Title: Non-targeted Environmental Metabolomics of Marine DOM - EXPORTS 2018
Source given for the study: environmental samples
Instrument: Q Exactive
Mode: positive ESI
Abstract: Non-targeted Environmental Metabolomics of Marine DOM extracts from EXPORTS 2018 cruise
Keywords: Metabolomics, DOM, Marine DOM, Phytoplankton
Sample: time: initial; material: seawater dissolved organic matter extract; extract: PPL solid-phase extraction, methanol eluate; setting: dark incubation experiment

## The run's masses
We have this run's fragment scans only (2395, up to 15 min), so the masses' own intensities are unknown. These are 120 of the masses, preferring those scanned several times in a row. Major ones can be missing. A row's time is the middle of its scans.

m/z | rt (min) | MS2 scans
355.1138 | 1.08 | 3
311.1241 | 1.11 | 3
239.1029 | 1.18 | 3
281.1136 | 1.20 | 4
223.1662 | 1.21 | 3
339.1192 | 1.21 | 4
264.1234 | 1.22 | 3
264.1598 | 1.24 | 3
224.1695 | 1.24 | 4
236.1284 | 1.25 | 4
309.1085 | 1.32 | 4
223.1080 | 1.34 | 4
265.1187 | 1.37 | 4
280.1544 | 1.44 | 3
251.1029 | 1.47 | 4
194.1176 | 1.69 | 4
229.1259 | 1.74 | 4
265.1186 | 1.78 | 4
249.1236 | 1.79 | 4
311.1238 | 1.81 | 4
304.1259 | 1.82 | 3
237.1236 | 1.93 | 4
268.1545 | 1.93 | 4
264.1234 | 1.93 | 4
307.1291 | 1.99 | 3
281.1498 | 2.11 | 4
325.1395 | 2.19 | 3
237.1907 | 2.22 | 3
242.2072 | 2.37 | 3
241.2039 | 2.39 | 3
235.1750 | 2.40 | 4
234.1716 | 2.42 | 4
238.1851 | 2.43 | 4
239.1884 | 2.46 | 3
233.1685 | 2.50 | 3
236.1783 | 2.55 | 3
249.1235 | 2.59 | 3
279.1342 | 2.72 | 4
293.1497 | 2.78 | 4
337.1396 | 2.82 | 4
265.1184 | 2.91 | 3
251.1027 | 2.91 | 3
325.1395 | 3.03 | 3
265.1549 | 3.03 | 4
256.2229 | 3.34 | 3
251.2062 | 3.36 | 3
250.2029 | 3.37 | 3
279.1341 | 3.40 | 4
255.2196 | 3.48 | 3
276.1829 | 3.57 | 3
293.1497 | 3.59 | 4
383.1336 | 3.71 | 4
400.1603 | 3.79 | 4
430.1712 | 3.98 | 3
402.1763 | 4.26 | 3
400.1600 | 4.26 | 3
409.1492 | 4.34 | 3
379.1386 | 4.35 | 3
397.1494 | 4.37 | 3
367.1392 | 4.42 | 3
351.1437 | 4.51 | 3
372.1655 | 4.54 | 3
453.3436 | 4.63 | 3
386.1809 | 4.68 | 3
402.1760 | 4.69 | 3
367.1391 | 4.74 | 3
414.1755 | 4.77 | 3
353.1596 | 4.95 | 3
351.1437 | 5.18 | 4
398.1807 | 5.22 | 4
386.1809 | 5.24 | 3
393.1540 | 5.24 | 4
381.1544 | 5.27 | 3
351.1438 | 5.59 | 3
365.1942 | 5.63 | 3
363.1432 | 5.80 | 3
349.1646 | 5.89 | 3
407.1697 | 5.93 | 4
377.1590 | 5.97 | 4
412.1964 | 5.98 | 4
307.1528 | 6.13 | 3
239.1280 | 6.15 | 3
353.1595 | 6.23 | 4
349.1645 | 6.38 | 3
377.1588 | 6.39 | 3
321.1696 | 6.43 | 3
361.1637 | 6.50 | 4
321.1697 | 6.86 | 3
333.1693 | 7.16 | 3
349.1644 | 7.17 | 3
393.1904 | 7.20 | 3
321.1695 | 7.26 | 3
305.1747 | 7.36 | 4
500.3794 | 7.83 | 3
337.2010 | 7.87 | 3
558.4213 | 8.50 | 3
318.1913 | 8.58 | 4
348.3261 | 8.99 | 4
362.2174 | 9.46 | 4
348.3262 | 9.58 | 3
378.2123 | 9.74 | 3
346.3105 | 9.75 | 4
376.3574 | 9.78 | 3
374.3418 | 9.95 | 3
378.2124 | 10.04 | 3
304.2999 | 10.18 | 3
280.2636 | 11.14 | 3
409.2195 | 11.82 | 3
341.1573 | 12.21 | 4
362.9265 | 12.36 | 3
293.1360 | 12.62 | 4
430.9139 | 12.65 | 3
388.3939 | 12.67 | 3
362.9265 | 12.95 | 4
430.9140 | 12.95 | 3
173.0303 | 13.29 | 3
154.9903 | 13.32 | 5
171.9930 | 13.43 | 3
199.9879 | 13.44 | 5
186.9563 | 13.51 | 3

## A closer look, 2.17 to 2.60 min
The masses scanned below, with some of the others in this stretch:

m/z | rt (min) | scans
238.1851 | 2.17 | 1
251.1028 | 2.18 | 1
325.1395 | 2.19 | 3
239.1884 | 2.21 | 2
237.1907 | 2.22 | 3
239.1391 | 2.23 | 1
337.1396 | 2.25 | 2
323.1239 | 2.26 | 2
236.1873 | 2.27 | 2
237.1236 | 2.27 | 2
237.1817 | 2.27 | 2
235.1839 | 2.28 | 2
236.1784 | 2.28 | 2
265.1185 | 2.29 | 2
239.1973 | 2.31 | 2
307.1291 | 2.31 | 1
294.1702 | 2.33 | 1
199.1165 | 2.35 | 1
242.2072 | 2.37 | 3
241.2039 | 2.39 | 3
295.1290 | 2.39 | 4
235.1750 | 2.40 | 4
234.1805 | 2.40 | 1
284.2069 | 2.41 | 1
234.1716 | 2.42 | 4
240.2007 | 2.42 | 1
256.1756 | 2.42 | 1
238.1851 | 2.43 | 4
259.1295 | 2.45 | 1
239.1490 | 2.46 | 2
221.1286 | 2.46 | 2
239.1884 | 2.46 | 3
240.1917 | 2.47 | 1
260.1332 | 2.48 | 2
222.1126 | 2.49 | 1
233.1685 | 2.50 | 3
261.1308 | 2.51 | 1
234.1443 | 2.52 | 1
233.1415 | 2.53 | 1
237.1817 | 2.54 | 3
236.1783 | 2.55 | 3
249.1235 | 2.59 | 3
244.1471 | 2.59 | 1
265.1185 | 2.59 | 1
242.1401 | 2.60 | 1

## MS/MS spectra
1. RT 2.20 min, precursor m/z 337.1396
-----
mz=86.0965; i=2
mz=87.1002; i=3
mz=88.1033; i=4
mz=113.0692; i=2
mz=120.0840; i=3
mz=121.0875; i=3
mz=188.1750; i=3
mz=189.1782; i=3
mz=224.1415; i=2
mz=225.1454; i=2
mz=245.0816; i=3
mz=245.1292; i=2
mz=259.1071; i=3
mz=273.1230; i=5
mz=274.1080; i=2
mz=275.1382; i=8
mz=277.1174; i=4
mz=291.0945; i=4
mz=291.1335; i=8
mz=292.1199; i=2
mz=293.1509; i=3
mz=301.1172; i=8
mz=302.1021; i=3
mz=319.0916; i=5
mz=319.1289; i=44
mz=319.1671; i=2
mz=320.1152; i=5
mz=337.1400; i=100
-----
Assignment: C16H21N2O6+; most likely C16H20N2O6 as [M+H]+. No structure assigned. (p = 0.75).
Peak assignments: 337.1400 precursor | 319.1289 C16H19N2O5+ | 302.1021 C16H16NO5+ | 291.1335 C15H19N2O4+ | 275.1382 C15H19N2O3+ | 274.1080 C15H16NO4+ | 273.1230 C15H17N2O3+ | 259.1071 C14H15N2O3+ | 245.1292 C14H17N2O2+ | 245.0816 C14H13O4+ | 86.0965 C5H12N+

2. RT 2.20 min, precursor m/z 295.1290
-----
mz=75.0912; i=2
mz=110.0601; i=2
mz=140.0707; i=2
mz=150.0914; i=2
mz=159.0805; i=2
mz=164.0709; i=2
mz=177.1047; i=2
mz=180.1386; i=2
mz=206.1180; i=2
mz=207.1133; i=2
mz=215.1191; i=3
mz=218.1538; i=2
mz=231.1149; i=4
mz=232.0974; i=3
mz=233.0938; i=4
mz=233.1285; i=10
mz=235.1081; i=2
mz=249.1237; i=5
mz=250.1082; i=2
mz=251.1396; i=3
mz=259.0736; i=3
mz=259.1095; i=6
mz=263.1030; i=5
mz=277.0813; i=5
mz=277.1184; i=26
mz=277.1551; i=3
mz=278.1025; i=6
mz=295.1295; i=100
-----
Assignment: Composition C14H19N2O5+; not identified further. (p = 1.00).
Peak assignments: 295.1295 precursor | 278.1025 C14H16NO5+ | 277.1184 C14H17N2O4+ | 263.1030 C13H15N2O4+ | 251.1396 C13H19N2O3+ | 250.1082 C13H16NO4+ | 249.1237 C13H17N2O3+ | 235.1081 C12H15N2O3+ | 233.1285 C13H17N2O2+ | 232.0974 C13H14NO3+ | 207.1133 C11H15N2O2+ | 206.1180 C12H16NO2+ | 180.1386 C11H18NO+ | 164.0709 C9H10NO2+ | 159.0805 C11H11O+ | 150.0914 C9H12NO+ | 140.0707 C7H10NO2+ | 110.0601 C6H8NO+ | 75.0912 C3H11N2+

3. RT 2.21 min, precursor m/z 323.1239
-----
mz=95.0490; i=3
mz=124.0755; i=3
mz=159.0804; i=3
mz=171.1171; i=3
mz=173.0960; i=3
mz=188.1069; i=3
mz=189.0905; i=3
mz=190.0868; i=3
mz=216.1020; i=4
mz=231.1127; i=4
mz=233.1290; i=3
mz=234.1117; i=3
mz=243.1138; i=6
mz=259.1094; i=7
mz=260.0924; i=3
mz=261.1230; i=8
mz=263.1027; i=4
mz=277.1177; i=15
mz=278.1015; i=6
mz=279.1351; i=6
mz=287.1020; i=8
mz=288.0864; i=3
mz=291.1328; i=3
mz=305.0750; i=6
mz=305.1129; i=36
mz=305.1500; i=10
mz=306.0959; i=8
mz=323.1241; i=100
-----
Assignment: Composition C15H19N2O6+; not identified further. (p = 0.99).
Peak assignments: 323.1241 precursor | 305.1129 C15H17N2O5+ | 288.0864 C15H14NO5+ | 287.1020 C15H15N2O4+ | 279.1351 C14H19N2O4+ | 278.1015 C14H16NO5+ | 277.1177 C14H17N2O4+ | 263.1027 C13H15N2O4+ | 261.1230 C14H17N2O3+ | 260.0924 C14H14NO4+ | 243.1138 C14H15N2O2+ | 234.1117 C13H16NO3+ | 233.1290 C13H17N2O2+ | 231.1127 C13H15N2O2+ | 216.1020 C13H14NO2+ | 190.0868 C11H12NO2+ | 189.0905 C12H13O2+ | 188.1069 C12H14NO+ | 173.0960 C12H13O+ | 171.1171 C13H15+ | 159.0804 C11H11O+ | 124.0755 C7H10NO+ | 95.0490 C6H7O+

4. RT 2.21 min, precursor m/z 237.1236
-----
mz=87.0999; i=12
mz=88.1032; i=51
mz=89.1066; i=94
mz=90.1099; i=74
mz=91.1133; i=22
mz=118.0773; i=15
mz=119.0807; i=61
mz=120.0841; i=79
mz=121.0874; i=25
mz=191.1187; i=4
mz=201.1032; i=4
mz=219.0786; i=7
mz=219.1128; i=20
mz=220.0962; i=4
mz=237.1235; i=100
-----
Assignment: Tentative composition C12H17N2O3+.

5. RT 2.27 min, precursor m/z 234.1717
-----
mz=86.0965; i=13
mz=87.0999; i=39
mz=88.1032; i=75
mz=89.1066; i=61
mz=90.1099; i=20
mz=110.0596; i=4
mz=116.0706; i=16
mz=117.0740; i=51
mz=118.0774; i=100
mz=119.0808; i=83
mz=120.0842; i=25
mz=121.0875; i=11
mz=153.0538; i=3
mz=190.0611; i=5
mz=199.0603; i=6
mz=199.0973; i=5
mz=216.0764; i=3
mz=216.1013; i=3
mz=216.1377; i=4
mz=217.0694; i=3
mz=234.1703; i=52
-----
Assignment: Fragments with one fitting formula: 116.0706 C5H10NO2+, 86.0965 C5H12N+. Formula: undetermined. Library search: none.

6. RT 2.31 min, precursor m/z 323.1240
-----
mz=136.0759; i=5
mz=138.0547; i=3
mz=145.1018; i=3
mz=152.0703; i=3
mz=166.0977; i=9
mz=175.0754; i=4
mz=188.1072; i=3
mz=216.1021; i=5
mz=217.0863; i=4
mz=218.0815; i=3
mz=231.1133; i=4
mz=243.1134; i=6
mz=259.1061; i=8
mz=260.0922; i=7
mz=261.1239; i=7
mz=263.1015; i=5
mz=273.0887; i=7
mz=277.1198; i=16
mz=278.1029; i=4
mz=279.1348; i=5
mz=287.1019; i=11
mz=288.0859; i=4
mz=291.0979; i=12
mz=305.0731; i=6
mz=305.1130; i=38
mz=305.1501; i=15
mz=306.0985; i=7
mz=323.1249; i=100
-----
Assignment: Composition C15H19N2O6+; not identified further. (p = 0.99).
Peak assignments: 323.1249 precursor | 305.1130 C15H17N2O5+ | 291.0979 C14H15N2O5+ | 288.0859 C15H14NO5+ | 287.1019 C15H15N2O4+ | 279.1348 C14H19N2O4+ | 278.1029 C14H16NO5+ | 261.1239 C14H17N2O3+ | 260.0922 C14H14NO4+ | 259.1061 C11H17NO6+• | 243.1134 C14H15N2O2+ | 231.1133 C13H15N2O2+ | 218.0815 C12H12NO3+ | 217.0863 C13H13O3+ | 216.1021 C13H14NO2+ | 188.1072 C12H14NO+ | 175.0754 C11H11O2+ | 152.0703 C8H10NO2+ | 145.1018 C11H13+ | 138.0547 C7H8NO2+ | 136.0759 C8H10NO+

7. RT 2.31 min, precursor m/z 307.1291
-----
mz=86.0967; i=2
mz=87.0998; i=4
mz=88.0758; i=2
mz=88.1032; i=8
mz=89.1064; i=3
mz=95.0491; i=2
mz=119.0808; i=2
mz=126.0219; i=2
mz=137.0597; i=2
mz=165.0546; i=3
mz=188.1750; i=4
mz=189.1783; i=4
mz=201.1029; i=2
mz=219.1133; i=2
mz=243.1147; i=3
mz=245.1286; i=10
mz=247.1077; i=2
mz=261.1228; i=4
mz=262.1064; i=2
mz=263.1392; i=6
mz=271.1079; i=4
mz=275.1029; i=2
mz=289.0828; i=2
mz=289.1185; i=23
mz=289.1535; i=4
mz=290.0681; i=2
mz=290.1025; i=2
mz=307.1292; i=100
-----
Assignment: Composition C15H19N2O5+; not identified further. (p = 0.95).
Peak assignments: 307.1292 precursor | 290.1025 C15H16NO5+ | 289.1185 C15H17N2O4+ | 275.1029 C14H15N2O4+ | 271.1079 C15H15N2O3+ | 263.1392 C14H19N2O3+ | 261.1228 C14H17N2O3+ | 247.1077 C13H15N2O3+ | 245.1286 C14H17N2O2+ | 219.1133 C12H15N2O2+ | 201.1029 C12H13N2O+ | 165.0546 C9H9O3+ | 137.0597 C8H9O2+ | 119.0808 C4H11N2O2+ | 95.0491 C6H7O+ | 88.0758 C4H10NO+ | 86.0967 C5H12N+

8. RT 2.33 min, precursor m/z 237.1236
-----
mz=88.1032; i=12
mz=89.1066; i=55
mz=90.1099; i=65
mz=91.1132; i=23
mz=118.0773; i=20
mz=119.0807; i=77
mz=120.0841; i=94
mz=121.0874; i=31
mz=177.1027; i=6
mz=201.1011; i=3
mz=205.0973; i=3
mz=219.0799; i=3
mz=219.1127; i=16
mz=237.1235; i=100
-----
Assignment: Tentative composition C12H17N2O3+.

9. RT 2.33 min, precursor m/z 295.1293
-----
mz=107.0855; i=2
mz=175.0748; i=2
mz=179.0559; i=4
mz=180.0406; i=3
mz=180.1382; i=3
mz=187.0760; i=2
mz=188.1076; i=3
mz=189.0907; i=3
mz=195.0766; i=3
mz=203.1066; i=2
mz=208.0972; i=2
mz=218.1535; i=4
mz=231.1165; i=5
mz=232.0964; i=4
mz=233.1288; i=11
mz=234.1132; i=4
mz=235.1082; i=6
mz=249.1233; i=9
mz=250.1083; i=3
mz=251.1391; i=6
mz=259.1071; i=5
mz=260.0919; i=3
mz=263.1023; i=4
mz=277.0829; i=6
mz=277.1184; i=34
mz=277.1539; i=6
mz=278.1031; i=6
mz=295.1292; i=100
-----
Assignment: Composition C14H19N2O5+; not identified further. (p = 1.00).
Peak assignments: 295.1292 precursor | 278.1031 C14H16NO5+ | 277.1184 C14H17N2O4+ | 263.1023 C13H15N2O4+ | 260.0919 C14H14NO4+ | 259.1071 C14H15N2O3+ | 251.1391 C13H19N2O3+ | 250.1083 C13H16NO4+ | 249.1233 C13H17N2O3+ | 235.1082 C12H15N2O3+ | 234.1132 C13H16NO3+ | 233.1288 C13H17N2O2+ | 232.0964 C13H14NO3+ | 208.0972 C11H14NO3+ | 203.1066 C13H15O2+ | 195.0766 C9H11N2O3+ | 189.0907 C12H13O2+ | 188.1076 C12H14NO+ | 187.0760 C12H11O2+ | 180.1382 C11H18NO+ | 175.0748 C11H11O2+ | 107.0855 C8H11+

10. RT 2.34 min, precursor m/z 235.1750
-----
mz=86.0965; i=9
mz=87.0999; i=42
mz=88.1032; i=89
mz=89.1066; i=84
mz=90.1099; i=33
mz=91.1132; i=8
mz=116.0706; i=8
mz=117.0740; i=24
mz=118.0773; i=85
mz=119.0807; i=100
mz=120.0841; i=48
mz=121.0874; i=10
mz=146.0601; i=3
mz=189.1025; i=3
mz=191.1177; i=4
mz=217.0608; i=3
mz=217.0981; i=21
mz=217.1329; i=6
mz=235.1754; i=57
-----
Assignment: Fragments with one fitting formula: 116.0706 C5H10NO2+, 86.0965 C5H12N+. Formula: undetermined. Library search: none.

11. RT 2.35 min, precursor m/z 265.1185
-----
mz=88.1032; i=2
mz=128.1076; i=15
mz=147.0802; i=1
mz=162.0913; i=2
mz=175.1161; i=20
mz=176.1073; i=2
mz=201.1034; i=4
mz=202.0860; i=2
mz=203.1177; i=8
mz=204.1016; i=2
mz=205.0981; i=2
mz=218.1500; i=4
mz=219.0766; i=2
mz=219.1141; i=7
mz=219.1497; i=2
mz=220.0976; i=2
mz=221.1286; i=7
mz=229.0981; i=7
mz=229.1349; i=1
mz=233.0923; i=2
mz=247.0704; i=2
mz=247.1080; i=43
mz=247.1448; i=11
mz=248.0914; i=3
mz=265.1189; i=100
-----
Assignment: Composition C13H17N2O4+; not identified further. (p = 0.96).
Peak assignments: 265.1189 precursor | 248.0914 C13H14NO4+ | 247.1080 C13H15N2O3+ | 233.0923 C12H13N2O3+ | 229.0981 C13H13N2O2+ | 221.1286 C12H17N2O2+ | 220.0976 C12H14NO3+ | 219.0766 C11H11N2O3+ | 205.0981 C11H13N2O2+ | 204.1016 C12H14NO2+ | 203.1177 C12H15N2O+ | 202.0860 C12H12NO2+ | 201.1034 C12H13N2O+ | 162.0913 C10H12NO+ | 128.1076 C7H14NO+

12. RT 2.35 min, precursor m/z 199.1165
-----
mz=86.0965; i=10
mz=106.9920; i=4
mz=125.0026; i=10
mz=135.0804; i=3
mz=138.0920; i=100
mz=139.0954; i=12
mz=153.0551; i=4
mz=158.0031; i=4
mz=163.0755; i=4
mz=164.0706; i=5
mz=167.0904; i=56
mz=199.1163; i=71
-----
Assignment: Mass differences fit CH4O to 167.0904. Formula: undetermined. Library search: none.

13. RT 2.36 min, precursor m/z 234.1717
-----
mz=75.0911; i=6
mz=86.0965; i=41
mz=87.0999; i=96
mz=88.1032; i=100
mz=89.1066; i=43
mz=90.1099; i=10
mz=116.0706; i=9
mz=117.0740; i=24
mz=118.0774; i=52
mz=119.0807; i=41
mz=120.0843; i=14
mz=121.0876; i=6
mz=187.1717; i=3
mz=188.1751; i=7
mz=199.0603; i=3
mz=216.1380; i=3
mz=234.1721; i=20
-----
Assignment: Fragments with one fitting formula: 116.0706 C5H10NO2+, 86.0965 C5H12N+. Formula: undetermined. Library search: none.

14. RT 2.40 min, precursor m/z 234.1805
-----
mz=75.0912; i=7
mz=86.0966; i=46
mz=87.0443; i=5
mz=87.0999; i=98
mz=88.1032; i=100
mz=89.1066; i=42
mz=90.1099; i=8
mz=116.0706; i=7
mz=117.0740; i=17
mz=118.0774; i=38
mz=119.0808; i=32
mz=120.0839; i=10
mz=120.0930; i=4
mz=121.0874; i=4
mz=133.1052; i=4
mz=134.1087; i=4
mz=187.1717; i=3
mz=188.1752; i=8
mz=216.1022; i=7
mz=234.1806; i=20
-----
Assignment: Fragments with one fitting formula: 116.0706 C5H10NO2+, 87.0443 C4H7O2+, 86.0966 C5H12N+. Formula: undetermined. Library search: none.

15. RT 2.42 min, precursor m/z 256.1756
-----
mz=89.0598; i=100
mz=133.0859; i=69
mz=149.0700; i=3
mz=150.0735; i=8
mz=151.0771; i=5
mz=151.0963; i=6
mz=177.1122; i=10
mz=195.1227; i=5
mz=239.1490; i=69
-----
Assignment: Best structure, with high confidence: pentaethylene glycol, OCCOCCOCCOCCOCCO (C10H22O6, [M+NH4]+). (p = 0.91). Likely class: Organooxygen compounds.
Peak assignments: 239.1490 C10H23O6+ | 195.1227 C8H19O5+ (piece *OCCOCCOCCOCCO) | 177.1122 C8H17O4+ (piece *CCOCCOCCOCCO) | 151.0963 C6H15O4+ (piece *OCCOCCOCCO) | 133.0859 C6H13O3+ (piece *CCOCCOCCO) | 89.0598 C4H9O2+ (piece *CCOCCO)
Structure candidates for C10H22O6 [M+NH4]+, most likely first: pentaethylene glycol, OCCOCCOCCOCCOCCO 0.91 | not listed 0.09

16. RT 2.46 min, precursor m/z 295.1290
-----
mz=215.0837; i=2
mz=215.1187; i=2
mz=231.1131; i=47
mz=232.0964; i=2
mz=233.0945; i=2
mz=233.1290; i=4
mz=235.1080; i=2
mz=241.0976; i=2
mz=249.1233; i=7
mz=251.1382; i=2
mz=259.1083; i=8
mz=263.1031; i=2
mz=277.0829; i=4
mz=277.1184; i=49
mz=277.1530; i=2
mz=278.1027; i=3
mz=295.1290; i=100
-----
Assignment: Composition C14H19N2O5+; not identified further. (p = 1.00).
Peak assignments: 295.1290 precursor | 278.1027 C14H16NO5+ | 277.1184 C14H17N2O4+ | 259.1083 C14H15N2O3+ | 249.1233 C13H17N2O3+ | 233.1290 C13H17N2O2+ | 232.0964 C13H14NO3+ | 231.1131 C13H15N2O2+ | 215.1187 C13H15N2O+

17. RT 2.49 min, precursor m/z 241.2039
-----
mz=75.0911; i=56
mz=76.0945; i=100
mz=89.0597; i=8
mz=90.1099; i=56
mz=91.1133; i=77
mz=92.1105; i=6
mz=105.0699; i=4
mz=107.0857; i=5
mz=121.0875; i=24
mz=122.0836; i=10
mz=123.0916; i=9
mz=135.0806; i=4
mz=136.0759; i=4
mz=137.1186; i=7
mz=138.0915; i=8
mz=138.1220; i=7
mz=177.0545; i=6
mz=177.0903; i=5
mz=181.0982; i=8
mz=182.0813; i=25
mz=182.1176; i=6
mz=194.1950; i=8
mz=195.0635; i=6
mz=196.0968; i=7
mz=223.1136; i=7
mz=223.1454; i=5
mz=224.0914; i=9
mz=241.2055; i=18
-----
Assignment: Fragments with one fitting formula: 138.0915 C8H12NO+. Formula: undetermined. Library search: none.

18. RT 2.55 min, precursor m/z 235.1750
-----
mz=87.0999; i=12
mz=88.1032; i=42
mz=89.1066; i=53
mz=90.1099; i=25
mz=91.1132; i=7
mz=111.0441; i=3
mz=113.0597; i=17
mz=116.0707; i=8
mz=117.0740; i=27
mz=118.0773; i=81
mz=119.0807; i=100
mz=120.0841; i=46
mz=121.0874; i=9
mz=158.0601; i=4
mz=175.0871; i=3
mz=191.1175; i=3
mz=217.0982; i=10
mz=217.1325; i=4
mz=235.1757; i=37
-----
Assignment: Fragments with one fitting formula: 116.0707 C5H10NO2+. Formula: undetermined. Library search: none.

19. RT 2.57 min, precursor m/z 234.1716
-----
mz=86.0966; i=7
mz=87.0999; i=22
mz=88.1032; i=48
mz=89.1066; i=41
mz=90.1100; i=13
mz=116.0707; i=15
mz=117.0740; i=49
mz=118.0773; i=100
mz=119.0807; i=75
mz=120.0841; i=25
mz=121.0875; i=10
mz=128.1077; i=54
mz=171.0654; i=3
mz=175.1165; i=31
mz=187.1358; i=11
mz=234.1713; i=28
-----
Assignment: Fragments with one fitting formula: 116.0707 C5H10NO2+, 86.0966 C5H12N+. Formula: undetermined. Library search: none.

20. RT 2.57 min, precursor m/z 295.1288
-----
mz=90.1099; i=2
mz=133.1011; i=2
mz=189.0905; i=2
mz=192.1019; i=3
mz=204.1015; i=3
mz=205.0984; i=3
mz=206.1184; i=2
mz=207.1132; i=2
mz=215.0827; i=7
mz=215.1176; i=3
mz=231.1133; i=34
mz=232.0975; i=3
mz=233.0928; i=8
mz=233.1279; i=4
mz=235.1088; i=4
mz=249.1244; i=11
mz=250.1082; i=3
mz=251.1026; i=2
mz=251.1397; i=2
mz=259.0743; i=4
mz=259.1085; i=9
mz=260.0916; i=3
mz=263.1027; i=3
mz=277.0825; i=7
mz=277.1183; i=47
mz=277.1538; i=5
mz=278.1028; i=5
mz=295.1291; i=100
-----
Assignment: Composition C14H19N2O5+; not identified further. (p = 1.00).
Peak assignments: 295.1291 precursor | 278.1028 C14H16NO5+ | 277.1183 C14H17N2O4+ | 263.1027 C13H15N2O4+ | 260.0916 C14H14NO4+ | 259.1085 C14H15N2O3+ | 251.1397 C13H19N2O3+ | 251.1026 C12H15N2O4+ | 250.1082 C13H16NO4+ | 249.1244 C13H17N2O3+ | 235.1088 C12H15N2O3+ | 233.1279 C13H17N2O2+ | 233.0928 C12H13N2O3+ | 232.0975 C13H14NO3+ | 231.1133 C13H15N2O2+ | 215.1176 C13H15N2O+ | 207.1132 C11H15N2O2+ | 206.1184 C12H16NO2+ | 204.1015 C12H14NO2+ | 192.1019 C11H14NO2+ | 189.0905 C12H13O2+ | 133.1011 C10H13+

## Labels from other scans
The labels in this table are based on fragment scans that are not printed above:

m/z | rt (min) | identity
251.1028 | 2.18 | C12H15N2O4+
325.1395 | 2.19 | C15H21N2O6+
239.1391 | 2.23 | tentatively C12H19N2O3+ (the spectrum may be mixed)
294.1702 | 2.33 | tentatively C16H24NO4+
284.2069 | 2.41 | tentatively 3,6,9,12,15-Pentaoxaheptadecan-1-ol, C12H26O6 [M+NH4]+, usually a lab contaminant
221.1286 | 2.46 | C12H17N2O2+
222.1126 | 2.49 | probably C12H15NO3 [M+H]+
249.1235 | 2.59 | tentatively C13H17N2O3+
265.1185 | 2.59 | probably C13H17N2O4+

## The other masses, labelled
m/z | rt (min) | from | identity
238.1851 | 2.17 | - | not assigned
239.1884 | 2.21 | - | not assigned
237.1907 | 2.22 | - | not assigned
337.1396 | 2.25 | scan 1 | probably C16H20N2O6 [M+H]+
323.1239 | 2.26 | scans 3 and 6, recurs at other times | C15H19N2O6+ (perhaps background, or a peak's tail)
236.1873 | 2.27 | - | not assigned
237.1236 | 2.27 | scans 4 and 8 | tentatively C12H17N2O3+
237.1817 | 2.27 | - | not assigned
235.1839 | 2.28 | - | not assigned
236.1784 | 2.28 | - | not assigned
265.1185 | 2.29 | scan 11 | C13H17N2O4+
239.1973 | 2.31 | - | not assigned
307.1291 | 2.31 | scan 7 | C15H19N2O5+
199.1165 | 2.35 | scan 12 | not assigned
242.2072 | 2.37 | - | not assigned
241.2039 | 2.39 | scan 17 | not assigned
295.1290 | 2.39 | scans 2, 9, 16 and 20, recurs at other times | C14H19N2O5+ (perhaps background, or a peak's tail)
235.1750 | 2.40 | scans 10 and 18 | not assigned
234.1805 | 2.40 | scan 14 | not assigned
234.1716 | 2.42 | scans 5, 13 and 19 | not assigned
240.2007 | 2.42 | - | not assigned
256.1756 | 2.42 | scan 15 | pentaethylene glycol, C10H22O6 [M+NH4]+, usually a lab contaminant
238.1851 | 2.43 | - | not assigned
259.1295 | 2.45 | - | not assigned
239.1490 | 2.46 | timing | probably [M+H]+ of the molecule that gives 256.1756 (pentaethylene glycol), usually a lab contaminant
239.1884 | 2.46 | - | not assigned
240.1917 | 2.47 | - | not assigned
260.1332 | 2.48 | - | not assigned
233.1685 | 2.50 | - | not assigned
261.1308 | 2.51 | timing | probably [M+Na]+ of the molecule that gives 256.1756 (pentaethylene glycol), usually a lab contaminant
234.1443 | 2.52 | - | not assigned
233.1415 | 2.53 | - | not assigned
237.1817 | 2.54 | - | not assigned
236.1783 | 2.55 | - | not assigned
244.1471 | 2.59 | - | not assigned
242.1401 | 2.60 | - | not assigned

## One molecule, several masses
- At 2.42 min, 3 masses probably come from one molecule, pentaethylene glycol (C10H22O6), usually a lab contaminant: 256.1756 [M+NH4]+, 239.1490 [M+H]+ and 261.1308 [M+Na]+.